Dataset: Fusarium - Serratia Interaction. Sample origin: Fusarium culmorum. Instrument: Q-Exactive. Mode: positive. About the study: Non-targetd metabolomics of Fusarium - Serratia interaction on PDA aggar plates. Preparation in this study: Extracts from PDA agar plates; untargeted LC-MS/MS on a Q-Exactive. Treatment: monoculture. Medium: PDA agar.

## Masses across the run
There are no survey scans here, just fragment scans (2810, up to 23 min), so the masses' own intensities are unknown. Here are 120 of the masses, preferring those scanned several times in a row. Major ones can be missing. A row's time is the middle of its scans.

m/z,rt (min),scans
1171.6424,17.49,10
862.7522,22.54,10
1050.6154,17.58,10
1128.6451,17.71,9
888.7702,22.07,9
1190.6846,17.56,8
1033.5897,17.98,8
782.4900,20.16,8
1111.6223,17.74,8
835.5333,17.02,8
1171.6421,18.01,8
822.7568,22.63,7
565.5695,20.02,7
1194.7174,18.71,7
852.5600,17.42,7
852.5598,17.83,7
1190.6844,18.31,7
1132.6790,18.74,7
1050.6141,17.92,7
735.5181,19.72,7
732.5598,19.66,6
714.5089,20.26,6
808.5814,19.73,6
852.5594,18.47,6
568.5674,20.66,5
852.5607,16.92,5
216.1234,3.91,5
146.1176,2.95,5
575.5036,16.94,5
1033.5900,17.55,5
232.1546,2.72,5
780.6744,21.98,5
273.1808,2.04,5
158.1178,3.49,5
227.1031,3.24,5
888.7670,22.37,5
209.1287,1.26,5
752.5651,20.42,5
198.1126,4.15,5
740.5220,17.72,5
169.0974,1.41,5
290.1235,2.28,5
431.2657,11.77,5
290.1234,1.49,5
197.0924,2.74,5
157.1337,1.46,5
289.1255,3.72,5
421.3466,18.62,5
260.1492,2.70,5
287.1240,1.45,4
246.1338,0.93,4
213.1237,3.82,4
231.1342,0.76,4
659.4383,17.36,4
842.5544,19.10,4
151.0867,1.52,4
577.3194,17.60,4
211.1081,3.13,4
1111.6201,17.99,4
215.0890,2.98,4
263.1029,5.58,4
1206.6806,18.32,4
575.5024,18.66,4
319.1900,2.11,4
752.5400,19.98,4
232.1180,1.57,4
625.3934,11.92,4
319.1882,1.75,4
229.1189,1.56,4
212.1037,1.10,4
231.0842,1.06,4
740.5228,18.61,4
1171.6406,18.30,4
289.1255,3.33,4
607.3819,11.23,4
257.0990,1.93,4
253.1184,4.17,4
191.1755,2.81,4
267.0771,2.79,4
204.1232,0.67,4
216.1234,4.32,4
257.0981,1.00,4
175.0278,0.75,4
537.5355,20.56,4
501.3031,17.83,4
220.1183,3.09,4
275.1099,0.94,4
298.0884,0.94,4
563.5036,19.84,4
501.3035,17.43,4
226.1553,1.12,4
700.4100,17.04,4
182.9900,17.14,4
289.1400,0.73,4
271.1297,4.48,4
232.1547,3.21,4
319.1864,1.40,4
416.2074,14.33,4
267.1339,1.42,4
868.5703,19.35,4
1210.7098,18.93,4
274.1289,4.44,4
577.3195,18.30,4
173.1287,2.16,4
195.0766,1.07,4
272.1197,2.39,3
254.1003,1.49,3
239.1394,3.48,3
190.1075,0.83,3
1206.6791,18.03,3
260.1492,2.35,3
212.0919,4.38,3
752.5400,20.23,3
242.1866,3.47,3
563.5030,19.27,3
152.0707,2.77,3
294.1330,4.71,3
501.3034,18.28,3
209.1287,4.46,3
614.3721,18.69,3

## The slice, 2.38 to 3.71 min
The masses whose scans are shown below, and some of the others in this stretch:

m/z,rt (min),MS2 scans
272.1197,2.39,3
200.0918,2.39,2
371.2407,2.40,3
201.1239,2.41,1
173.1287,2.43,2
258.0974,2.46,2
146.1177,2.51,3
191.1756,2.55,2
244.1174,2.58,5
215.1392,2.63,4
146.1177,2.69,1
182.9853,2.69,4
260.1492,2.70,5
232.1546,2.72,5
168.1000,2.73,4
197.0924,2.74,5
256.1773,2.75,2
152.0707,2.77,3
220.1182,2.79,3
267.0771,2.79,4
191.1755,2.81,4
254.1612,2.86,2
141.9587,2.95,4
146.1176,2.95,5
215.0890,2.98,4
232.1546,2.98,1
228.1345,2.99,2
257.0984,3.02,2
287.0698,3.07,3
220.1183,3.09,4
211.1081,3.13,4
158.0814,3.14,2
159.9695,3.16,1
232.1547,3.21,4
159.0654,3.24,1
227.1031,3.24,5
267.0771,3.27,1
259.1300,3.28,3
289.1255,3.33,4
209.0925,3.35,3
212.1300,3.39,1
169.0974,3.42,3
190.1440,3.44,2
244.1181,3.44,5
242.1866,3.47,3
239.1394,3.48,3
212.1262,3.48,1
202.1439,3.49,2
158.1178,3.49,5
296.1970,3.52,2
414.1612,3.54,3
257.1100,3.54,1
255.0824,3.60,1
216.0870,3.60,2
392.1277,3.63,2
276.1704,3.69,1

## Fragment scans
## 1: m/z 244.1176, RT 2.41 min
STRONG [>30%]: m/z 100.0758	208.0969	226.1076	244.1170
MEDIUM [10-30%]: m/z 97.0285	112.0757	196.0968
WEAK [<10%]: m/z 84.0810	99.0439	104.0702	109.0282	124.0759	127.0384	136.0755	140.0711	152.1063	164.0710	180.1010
The ion is C11H18NO5+. Estimated probability 0.99. Likely class: Organooxygen compounds.
Possible structures for C11H19NO6 [M+H-H2O]+ (probability):
O=C1CCCCN1CC1(O)OC(CO)C(O)C1O (in silico): 9%
O=C1CCCCN1CC1(O)OCC(O)C(O)C1O (in silico): 4%
none of these: 87%
Peak formulas, by exact mass:
84.0810 = C5H10N+
97.0285 = C5H5O2+
100.0758 = C5H10NO+
112.0757 = C6H10NO+
124.0759 = C7H10NO+
136.0755 = C8H10NO+
140.0711 = C7H10NO2+
164.0710 = C9H10NO2+
196.0968 = C10H14NO3+ (loss of CH4O2)
208.0969 = C11H14NO3+ (loss of 2 H2O)
226.1076 = C11H16NO4+ (loss of H2O)
244.1170 = precursor

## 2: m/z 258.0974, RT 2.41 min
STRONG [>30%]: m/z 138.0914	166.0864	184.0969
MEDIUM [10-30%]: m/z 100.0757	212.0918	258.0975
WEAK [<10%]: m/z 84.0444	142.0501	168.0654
Ion C11H16NO6+, likely [M+H]+ of C11H15NO6; structure open. Estimated probability 0.89.
Possible structures for C11H15NO6 [M+H]+ (probability):
2-(3,4-dimethyl-2,5-dioxopyrrolidin-1-yl)pentanedioic acid, CC1C(=O)N(C(CCC(=O)O)C(=O)O)C(=O)C1C: 12%
2-(4-methyl-2,6-dioxopiperidin-1-yl)pentanedioic acid, CC1CC(=O)N(C(CCC(=O)O)C(=O)O)C(=O)C1: 10%
O=C(O)C(=O)CCCCN1C(=O)CCC1C(=O)O (in silico): 6%
none of these: 72%
Peak formulas, by exact mass:
84.0444 = C4H6NO+
100.0757 = C5H10NO+
138.0914 = C8H12NO+
166.0864 = C9H12NO2+ (loss of C2H4O4)
168.0654 = C8H10NO3+ (loss of C3H6O3)
184.0969 = C9H14NO3+ (loss of C2H2O3)
212.0918 = C10H14NO4+ (loss of CH2O2)
258.0975 = precursor

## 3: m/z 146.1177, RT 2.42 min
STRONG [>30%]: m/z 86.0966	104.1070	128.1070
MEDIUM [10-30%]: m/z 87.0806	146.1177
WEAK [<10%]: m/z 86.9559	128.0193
The ion is C7H16NO2+. Estimated probability 1.00.
Peak formulas, by exact mass:
86.0966 = C5H12N+ (loss of C2H4O2)
87.0806 = C5H11O+ (loss of C2H5NO)
104.1070 = C5H14NO+ (loss of C2H2O)
128.1070 = C7H14NO+ (loss of H2O)
146.1177 = precursor

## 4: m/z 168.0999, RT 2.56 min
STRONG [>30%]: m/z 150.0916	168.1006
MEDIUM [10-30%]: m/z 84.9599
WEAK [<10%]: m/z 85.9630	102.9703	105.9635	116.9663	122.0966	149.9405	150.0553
The ion is C7H15NNaO2+. This ion alone may not settle the call.

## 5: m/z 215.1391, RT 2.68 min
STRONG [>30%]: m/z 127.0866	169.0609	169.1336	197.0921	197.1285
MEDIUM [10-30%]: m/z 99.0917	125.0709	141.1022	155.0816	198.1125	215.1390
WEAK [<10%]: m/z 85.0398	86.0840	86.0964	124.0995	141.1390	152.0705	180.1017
Ion C10H19N2O3+, likely [M+H]+ of C10H18N2O3; structure open. Estimated probability 0.89.
Peak formulas, by exact mass:
85.0398 = C3H5N2O+
86.0964 = C5H12N+
99.0917 = C5H11N2+
125.0709 = C6H9N2O+ (loss of C4H10O2)
127.0866 = C6H11N2O+ (loss of C4H8O2)
141.1022 = C7H13N2O+ (loss of C3H6O2)
141.1390 = C8H17N2+ (loss of C2H2O3)
152.0705 = C8H10NO2+
155.0816 = C7H11N2O2+ (loss of C3H8O)
169.1336 = C9H17N2O+ (loss of CH2O2)
180.1017 = C10H14NO2+ (loss of H2O + NH3)
197.1285 = C10H17N2O2+ (loss of H2O)
198.1125 = C10H16NO3+ (loss of NH3)
215.1390 = precursor

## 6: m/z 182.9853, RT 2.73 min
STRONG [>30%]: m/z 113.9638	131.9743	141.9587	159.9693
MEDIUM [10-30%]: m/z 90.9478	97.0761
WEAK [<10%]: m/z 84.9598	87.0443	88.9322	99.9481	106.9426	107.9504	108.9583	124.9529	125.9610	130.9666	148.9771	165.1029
Reads as inorganic or metal-containing ion. Estimated probability 0.80.

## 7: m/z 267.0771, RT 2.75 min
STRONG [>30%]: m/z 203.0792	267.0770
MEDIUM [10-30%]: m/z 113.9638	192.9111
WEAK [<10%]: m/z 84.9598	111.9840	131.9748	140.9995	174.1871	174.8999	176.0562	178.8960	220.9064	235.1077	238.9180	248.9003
Best ion formula, uncertain: C10H16N2NaO3S+. Estimated probability 0.66.
Possible structures for C10H16N2O3S [M+Na]+ (probability):
Cyclo(L-Pro-OMet), C[S+]([O-])CCC1NC(=O)C2CCCN2C1=O: 43%
none of these: 57%
Peak formulas, by exact mass:
113.9638 = C3NO2S+
131.9748 = C3H2NO3S+
203.0792 = C9H12N2NaO2+ (loss of CH4OS)
267.0770 = precursor

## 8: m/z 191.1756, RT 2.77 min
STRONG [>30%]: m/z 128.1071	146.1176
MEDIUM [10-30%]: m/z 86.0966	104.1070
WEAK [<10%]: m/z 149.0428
Ion C9H23N2O2+, likely [M+NH4]+ of C9H19NO2; structure open. Estimated probability 0.84.
Possible structures for C9H19NO2 [M+NH4]+ (probability):
N-(5-hydroxypentyl)butanamide, CCCC(=O)NCCCCCO: 43%
none of these: 57%
Peak formulas, by exact mass:
86.0966 = C5H12N+
104.1070 = C5H14NO+ (loss of C4H9NO)
128.1071 = C7H14NO+
146.1176 = C7H16NO2+ (loss of C2H7N)

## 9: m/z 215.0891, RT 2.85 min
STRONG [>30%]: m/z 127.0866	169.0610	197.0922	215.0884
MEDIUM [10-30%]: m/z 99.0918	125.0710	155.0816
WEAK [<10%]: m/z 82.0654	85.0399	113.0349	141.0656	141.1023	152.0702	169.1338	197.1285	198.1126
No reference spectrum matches. Formula: undetermined. By mass alone: 169.0610 C7H9N2O3+, 155.0816 C7H11N2O2+, 141.1023 C7H13N2O+, 125.0710 C6H9N2O+, 99.0918 C5H11N2+, 85.0399 C3H5N2O+.

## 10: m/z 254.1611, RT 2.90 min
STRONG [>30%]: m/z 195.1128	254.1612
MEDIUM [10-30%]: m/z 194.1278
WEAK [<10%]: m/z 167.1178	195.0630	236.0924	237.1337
Tentatively Verpacamide A, NC(N)=NCCCC1NC(=O)C2CCCN2C1=O or a related isomer (C11H19N5O2, [M+H]+). Estimated probability 0.60.
Peak formulas, by exact mass:
167.1178 = C9H15N2O+ (loss of C2H5N3O)
195.1128 = C10H15N2O2+ (loss of CH5N3)
254.1612 = precursor

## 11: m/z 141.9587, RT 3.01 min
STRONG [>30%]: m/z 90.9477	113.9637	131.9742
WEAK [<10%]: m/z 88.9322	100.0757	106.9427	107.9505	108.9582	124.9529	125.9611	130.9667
Reads as inorganic or metal-containing ion. Estimated probability 0.80.

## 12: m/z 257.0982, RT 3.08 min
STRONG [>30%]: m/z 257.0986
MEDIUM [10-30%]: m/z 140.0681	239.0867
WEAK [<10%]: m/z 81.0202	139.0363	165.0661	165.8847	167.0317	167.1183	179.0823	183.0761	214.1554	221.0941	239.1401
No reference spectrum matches. Formula: undetermined. Mass differences fit H2O to 239.0867.

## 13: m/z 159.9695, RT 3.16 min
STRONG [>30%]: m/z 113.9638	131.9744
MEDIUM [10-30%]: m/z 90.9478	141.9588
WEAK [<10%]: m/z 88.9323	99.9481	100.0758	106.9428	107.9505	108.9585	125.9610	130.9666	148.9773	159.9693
Reads as inorganic or metal-containing ion. Estimated probability 0.80.

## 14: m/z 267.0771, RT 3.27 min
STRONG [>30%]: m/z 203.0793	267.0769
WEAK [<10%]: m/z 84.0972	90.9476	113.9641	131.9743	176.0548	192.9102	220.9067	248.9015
Best ion formula, uncertain: C10H16N2NaO3S+. Estimated probability 0.66.
Possible structures for C10H16N2O3S [M+Na]+ (probability):
Cyclo(L-Pro-OMet), C[S+]([O-])CCC1NC(=O)C2CCCN2C1=O: 43%
none of these: 57%
Peak formulas, by exact mass:
113.9641 = C3NO2S+
131.9743 = C3H2NO3S+
203.0793 = C9H12N2NaO2+ (loss of CH4OS)
267.0769 = precursor

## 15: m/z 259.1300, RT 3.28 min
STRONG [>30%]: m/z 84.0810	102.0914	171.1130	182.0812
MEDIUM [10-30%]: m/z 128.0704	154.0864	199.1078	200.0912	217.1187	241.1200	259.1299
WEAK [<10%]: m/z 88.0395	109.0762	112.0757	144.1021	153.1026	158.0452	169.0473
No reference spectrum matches. Formula candidates: C11H19N2O5+, score 0.78. The first would be C11H18N2O5 as [M+H]+. If C11H19N2O5+: assigned ions: 217.1187 C9H17N2O4+, 200.0912 C9H14NO4+, 199.1078 C9H15N2O3+, 182.0812 C9H12NO3+, 171.1130 C8H15N2O2+, 158.0452 C6H8NO4+, 154.0864 C8H12NO2+, 153.1026 C8H13N2O+, 144.1021 C7H14NO2+, 128.0704 C6H10NO2+, 109.0762 C6H9N2+, 102.0914 C5H12NO+, 88.0395 C3H6NO2+, 84.0810 C5H10N+. Mass differences fit H2O to 241.1200, C2H2O to 217.1187, C2H4O2 to 199.1078.

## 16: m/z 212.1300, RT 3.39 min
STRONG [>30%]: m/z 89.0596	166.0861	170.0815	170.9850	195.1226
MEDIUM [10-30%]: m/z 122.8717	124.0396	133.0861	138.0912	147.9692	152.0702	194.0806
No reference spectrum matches. Formula: undetermined. By mass alone: 170.0815 C8H12NO3+, 138.0912 C8H12NO+, 133.0861 C6H13O3+, 124.0396 C6H6NO2+, 89.0596 C4H9O2+. Often a marker: 133.0861 (polyethylene glycol unit), 89.0596 (polyethylene glycol unit); isomers are possible.

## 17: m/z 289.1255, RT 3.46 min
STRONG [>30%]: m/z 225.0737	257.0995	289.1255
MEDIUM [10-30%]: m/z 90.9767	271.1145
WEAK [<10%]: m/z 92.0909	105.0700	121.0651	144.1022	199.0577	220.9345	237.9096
Best ion formula, uncertain: C11H22NaO7+. A better scan would help confirm this. Estimated probability 0.68.
Peak formulas, by exact mass:
105.0700 = C8H9+
257.0995 = C10H18NaO6+ (loss of CH4O)
271.1145 = C11H20NaO6+ (loss of H2O)
289.1255 = precursor

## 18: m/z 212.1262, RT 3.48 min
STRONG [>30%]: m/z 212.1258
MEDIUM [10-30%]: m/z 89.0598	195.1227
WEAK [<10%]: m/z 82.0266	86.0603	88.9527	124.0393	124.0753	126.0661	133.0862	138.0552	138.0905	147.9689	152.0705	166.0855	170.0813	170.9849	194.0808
Ion C9H19NNaO3+, likely [M+Na]+ of C9H19NO3; structure open. This ion alone may not settle the call. Estimated probability 0.86.
Peak formulas, by exact mass:
82.0266 = C2H5NNaO+
86.0603 = C4H8NO+
89.0598 = C4H9O2+
124.0753 = C7H10NO+
133.0862 = C6H13O3+ (loss of C3H6NNa)
212.1258 = precursor

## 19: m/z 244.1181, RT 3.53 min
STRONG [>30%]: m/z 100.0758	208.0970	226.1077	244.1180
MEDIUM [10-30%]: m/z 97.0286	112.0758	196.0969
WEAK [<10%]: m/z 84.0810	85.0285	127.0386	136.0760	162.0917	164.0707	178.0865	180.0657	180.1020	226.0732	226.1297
The ion is C11H18NO5+. Estimated probability 0.99. Likely class: Organooxygen compounds.
Peak formulas, by exact mass:
84.0810 = C5H10N+
85.0285 = C4H5O2+
97.0286 = C5H5O2+
100.0758 = C5H10NO+
112.0758 = C6H10NO+
136.0760 = C8H10NO+
164.0707 = C9H10NO2+
178.0865 = C10H12NO2+
180.0657 = C9H10NO3+
196.0969 = C10H14NO3+ (loss of CH4O2)
208.0970 = C11H14NO3+ (loss of 2 H2O)
226.1077 = C11H16NO4+ (loss of H2O)
244.1180 = precursor

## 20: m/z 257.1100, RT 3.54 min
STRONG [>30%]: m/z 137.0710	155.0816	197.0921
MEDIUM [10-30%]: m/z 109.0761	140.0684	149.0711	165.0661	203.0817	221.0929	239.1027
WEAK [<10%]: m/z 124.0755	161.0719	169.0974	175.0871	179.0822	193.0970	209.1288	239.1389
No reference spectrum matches. Formula candidates: C9H18N2NaO5+, score 0.11.

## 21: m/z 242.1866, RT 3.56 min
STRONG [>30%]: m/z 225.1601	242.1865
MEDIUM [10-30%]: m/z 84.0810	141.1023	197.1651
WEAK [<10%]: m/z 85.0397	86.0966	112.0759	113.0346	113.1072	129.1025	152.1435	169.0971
Ion C12H24N3O2+, likely [M+H]+ of C12H23N3O2; structure open. Estimated probability 0.74.
Possible structures for C12H23N3O2 [M+H]+ (probability):
3-(4-aminobutyl)-6-(2-methylpropyl)piperazine-2,5-dione, CC(C)CC1NC(=O)C(CCCCN)NC1=O: 40%
3-(4-aminobutyl)-6-[(2S)-butan-2-yl]piperazine-2,5-dione, CCC(C)C1NC(=O)C(CCCCN)NC1=O (in silico): 10%
none of these: 50%
Peak formulas, by exact mass:
84.0810 = C5H10N+
85.0397 = C3H5N2O+
86.0966 = C5H12N+
112.0759 = C6H10NO+
113.1072 = C6H13N2+
129.1025 = C6H13N2O+
141.1023 = C7H13N2O+
169.0971 = C8H13N2O2+ (loss of C4H11N)
197.1651 = C11H21N2O+ (loss of CH3NO)
225.1601 = C12H21N2O2+ (loss of NH3)
242.1865 = precursor

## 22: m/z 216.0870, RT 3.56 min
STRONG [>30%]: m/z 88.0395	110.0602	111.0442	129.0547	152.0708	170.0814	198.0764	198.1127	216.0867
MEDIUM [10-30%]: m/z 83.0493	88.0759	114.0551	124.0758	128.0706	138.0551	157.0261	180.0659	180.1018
Ion C9H14NO5+, likely [M+H]+ of C9H13NO5; structure open. Estimated probability 0.76.
Peak formulas, by exact mass:
83.0493 = C5H7O+
88.0395 = C3H6NO2+
88.0759 = C4H10NO+
110.0602 = C6H8NO+
111.0442 = C6H7O2+
114.0551 = C5H8NO2+
124.0758 = C7H10NO+ (loss of C2H4O4)
128.0706 = C6H10NO2+ (loss of C3H4O3)
129.0547 = C6H9O3+ (loss of C3H5NO2)
138.0551 = C7H8NO2+ (loss of C2H6O3)
152.0708 = C8H10NO2+ (loss of CH2O2 + H2O)
170.0814 = C8H12NO3+ (loss of CH2O2)
180.0659 = C9H10NO3+ (loss of 2 H2O)
198.0764 = C9H12NO4+ (loss of H2O)
216.0867 = precursor

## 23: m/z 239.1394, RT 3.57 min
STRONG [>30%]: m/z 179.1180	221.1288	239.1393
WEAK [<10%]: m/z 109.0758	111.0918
The ion is C12H19N2O3+. Estimated probability 0.99.
Peak formulas, by exact mass:
111.0918 = C6H11N2+
179.1180 = C10H15N2O+ (loss of C2H4O2)
221.1288 = C12H17N2O2+ (loss of H2O)
239.1393 = precursor

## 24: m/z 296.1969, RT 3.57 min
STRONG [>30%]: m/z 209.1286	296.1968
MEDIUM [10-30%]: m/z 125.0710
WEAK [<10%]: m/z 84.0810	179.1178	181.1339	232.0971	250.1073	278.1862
Ion C15H26N3O3+, likely [M+H]+ of C15H25N3O3; structure open. Estimated probability 0.96.
Peak formulas, by exact mass:
84.0810 = C5H10N+
125.0710 = C6H9N2O+
179.1178 = C10H15N2O+
181.1339 = C10H17N2O+
209.1286 = C11H17N2O2+ (loss of C4H9NO)
278.1862 = C15H24N3O2+ (loss of H2O)
296.1968 = precursor

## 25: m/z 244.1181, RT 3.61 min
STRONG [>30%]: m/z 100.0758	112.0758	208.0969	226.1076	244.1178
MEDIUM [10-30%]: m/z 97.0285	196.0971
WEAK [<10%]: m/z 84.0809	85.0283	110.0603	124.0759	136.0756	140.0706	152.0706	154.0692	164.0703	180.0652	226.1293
The ion is C11H18NO5+. Estimated probability 0.99.
Possible structures for C11H19NO6 [M+H-H2O]+ (probability):
O=C1CCCCN1CC1(O)OC(CO)C(O)C1O (in silico): 9%
O=C1CCCCN1CC1(O)OCC(O)C(O)C1O (in silico): 4%
none of these: 87%
Peak formulas, by exact mass:
84.0809 = C5H10N+
85.0283 = C4H5O2+
97.0285 = C5H5O2+
100.0758 = C5H10NO+
112.0758 = C6H10NO+
124.0759 = C7H10NO+
136.0756 = C8H10NO+
152.0706 = C8H10NO2+ (loss of C3H8O3)
164.0703 = C9H10NO2+
180.0652 = C9H10NO3+
196.0971 = C10H14NO3+ (loss of CH4O2)
208.0969 = C11H14NO3+ (loss of 2 H2O)
226.1076 = C11H16NO4+ (loss of H2O)
244.1178 = precursor

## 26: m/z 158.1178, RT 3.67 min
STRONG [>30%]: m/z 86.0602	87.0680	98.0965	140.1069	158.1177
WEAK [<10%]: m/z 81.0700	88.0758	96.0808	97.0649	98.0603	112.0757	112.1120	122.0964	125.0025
Ion C8H16NO2+, likely [M+H]+ of C8H15NO2; structure open. Estimated probability 0.86.
Peak formulas, by exact mass:
86.0602 = C4H8NO+ (loss of C4H8O)
88.0758 = C4H10NO+ (loss of C4H6O)
96.0808 = C6H10N+ (loss of C2H6O2)
98.0965 = C6H12N+ (loss of C2H4O2)
112.0757 = C6H10NO+ (loss of C2H6O)
122.0964 = C8H12N+ (loss of 2 H2O)
140.1069 = C8H14NO+ (loss of H2O)
158.1177 = precursor

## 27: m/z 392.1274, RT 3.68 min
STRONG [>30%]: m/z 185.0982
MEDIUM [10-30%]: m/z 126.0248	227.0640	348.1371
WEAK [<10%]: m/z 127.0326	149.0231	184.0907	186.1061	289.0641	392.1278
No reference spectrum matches. Formula candidates: C18H22N3O5S+, score 0.80. The first would be C18H21N3O5S as [M+H]+. If C18H22N3O5S+: fragment formulas: 348.1371 C17H22N3O3S+, 289.0641 C14H13N2O3S+, 227.0640 C13H11N2S+, 186.1061 C8H16N3S+, 149.0231 C8H5O3+, 127.0326 C5H7N2S+. Mass differences fit CO2 to 348.1371.

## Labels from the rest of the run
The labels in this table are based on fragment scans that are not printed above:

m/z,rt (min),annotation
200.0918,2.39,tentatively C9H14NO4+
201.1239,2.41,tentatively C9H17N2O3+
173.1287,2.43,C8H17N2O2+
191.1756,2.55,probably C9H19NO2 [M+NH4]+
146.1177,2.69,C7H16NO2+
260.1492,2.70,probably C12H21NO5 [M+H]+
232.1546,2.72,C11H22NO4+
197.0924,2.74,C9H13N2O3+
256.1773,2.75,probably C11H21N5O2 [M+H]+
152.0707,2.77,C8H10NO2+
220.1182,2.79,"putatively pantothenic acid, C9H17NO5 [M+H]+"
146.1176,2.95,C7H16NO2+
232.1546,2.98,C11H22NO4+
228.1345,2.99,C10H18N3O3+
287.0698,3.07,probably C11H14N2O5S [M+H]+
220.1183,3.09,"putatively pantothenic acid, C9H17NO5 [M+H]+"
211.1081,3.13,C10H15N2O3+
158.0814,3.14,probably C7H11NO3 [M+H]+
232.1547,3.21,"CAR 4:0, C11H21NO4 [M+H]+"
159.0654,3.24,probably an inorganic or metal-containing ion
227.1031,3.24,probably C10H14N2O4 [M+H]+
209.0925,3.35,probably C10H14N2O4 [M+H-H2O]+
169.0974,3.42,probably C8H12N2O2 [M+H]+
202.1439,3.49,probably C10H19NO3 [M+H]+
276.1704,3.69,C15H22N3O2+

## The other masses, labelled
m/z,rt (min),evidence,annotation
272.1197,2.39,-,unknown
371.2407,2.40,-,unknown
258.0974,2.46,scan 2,probably C11H15NO6 [M+H]+
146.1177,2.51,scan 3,C7H16NO2+
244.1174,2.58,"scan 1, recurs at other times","C11H18NO5+ (perhaps background, or a peak's tail)"
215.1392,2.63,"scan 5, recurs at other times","probably C10H18N2O3 [M+H]+ (perhaps background, or a peak's tail)"
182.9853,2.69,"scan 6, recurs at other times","probably an inorganic or metal-containing ion (perhaps background, or a peak's tail)"
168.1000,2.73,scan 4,probably C7H15NNaO2+
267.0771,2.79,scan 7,tentatively C10H16N2NaO3S+
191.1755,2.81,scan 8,probably C9H19NO2 [M+NH4]+
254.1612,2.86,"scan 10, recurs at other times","tentatively Verpacamide A or an isomer, C11H19N5O2 [M+H]+ (perhaps background, or a peak's tail)"
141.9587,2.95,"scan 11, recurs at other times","probably an inorganic or metal-containing ion (perhaps background, or a peak's tail)"
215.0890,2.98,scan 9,unknown
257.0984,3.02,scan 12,unknown
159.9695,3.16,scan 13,probably an inorganic or metal-containing ion
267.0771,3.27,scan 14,tentatively C10H16N2NaO3S+
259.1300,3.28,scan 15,unknown
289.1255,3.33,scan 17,tentatively C11H22NaO7+
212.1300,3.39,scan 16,unknown
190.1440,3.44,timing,probably [M+H]+ of the molecule that gives 212.1262 (C9H19NO3)
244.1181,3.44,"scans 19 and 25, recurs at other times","C11H18NO5+ (perhaps background, or a peak's tail)"
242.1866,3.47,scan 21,probably C12H23N3O2 [M+H]+
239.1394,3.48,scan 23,C12H19N2O3+
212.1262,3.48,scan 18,probably C9H19NO3 [M+Na]+
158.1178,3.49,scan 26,probably C8H15NO2 [M+H]+
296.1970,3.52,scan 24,probably C15H25N3O3 [M+H]+
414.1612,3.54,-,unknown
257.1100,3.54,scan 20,unknown
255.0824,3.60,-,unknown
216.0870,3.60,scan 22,probably C9H13NO5 [M+H]+
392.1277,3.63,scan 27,unknown

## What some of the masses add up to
- At 3.48 min, 2 masses probably come from one molecule, C9H19NO3: 212.1262 [M+Na]+ and 190.1440 [M+H]+.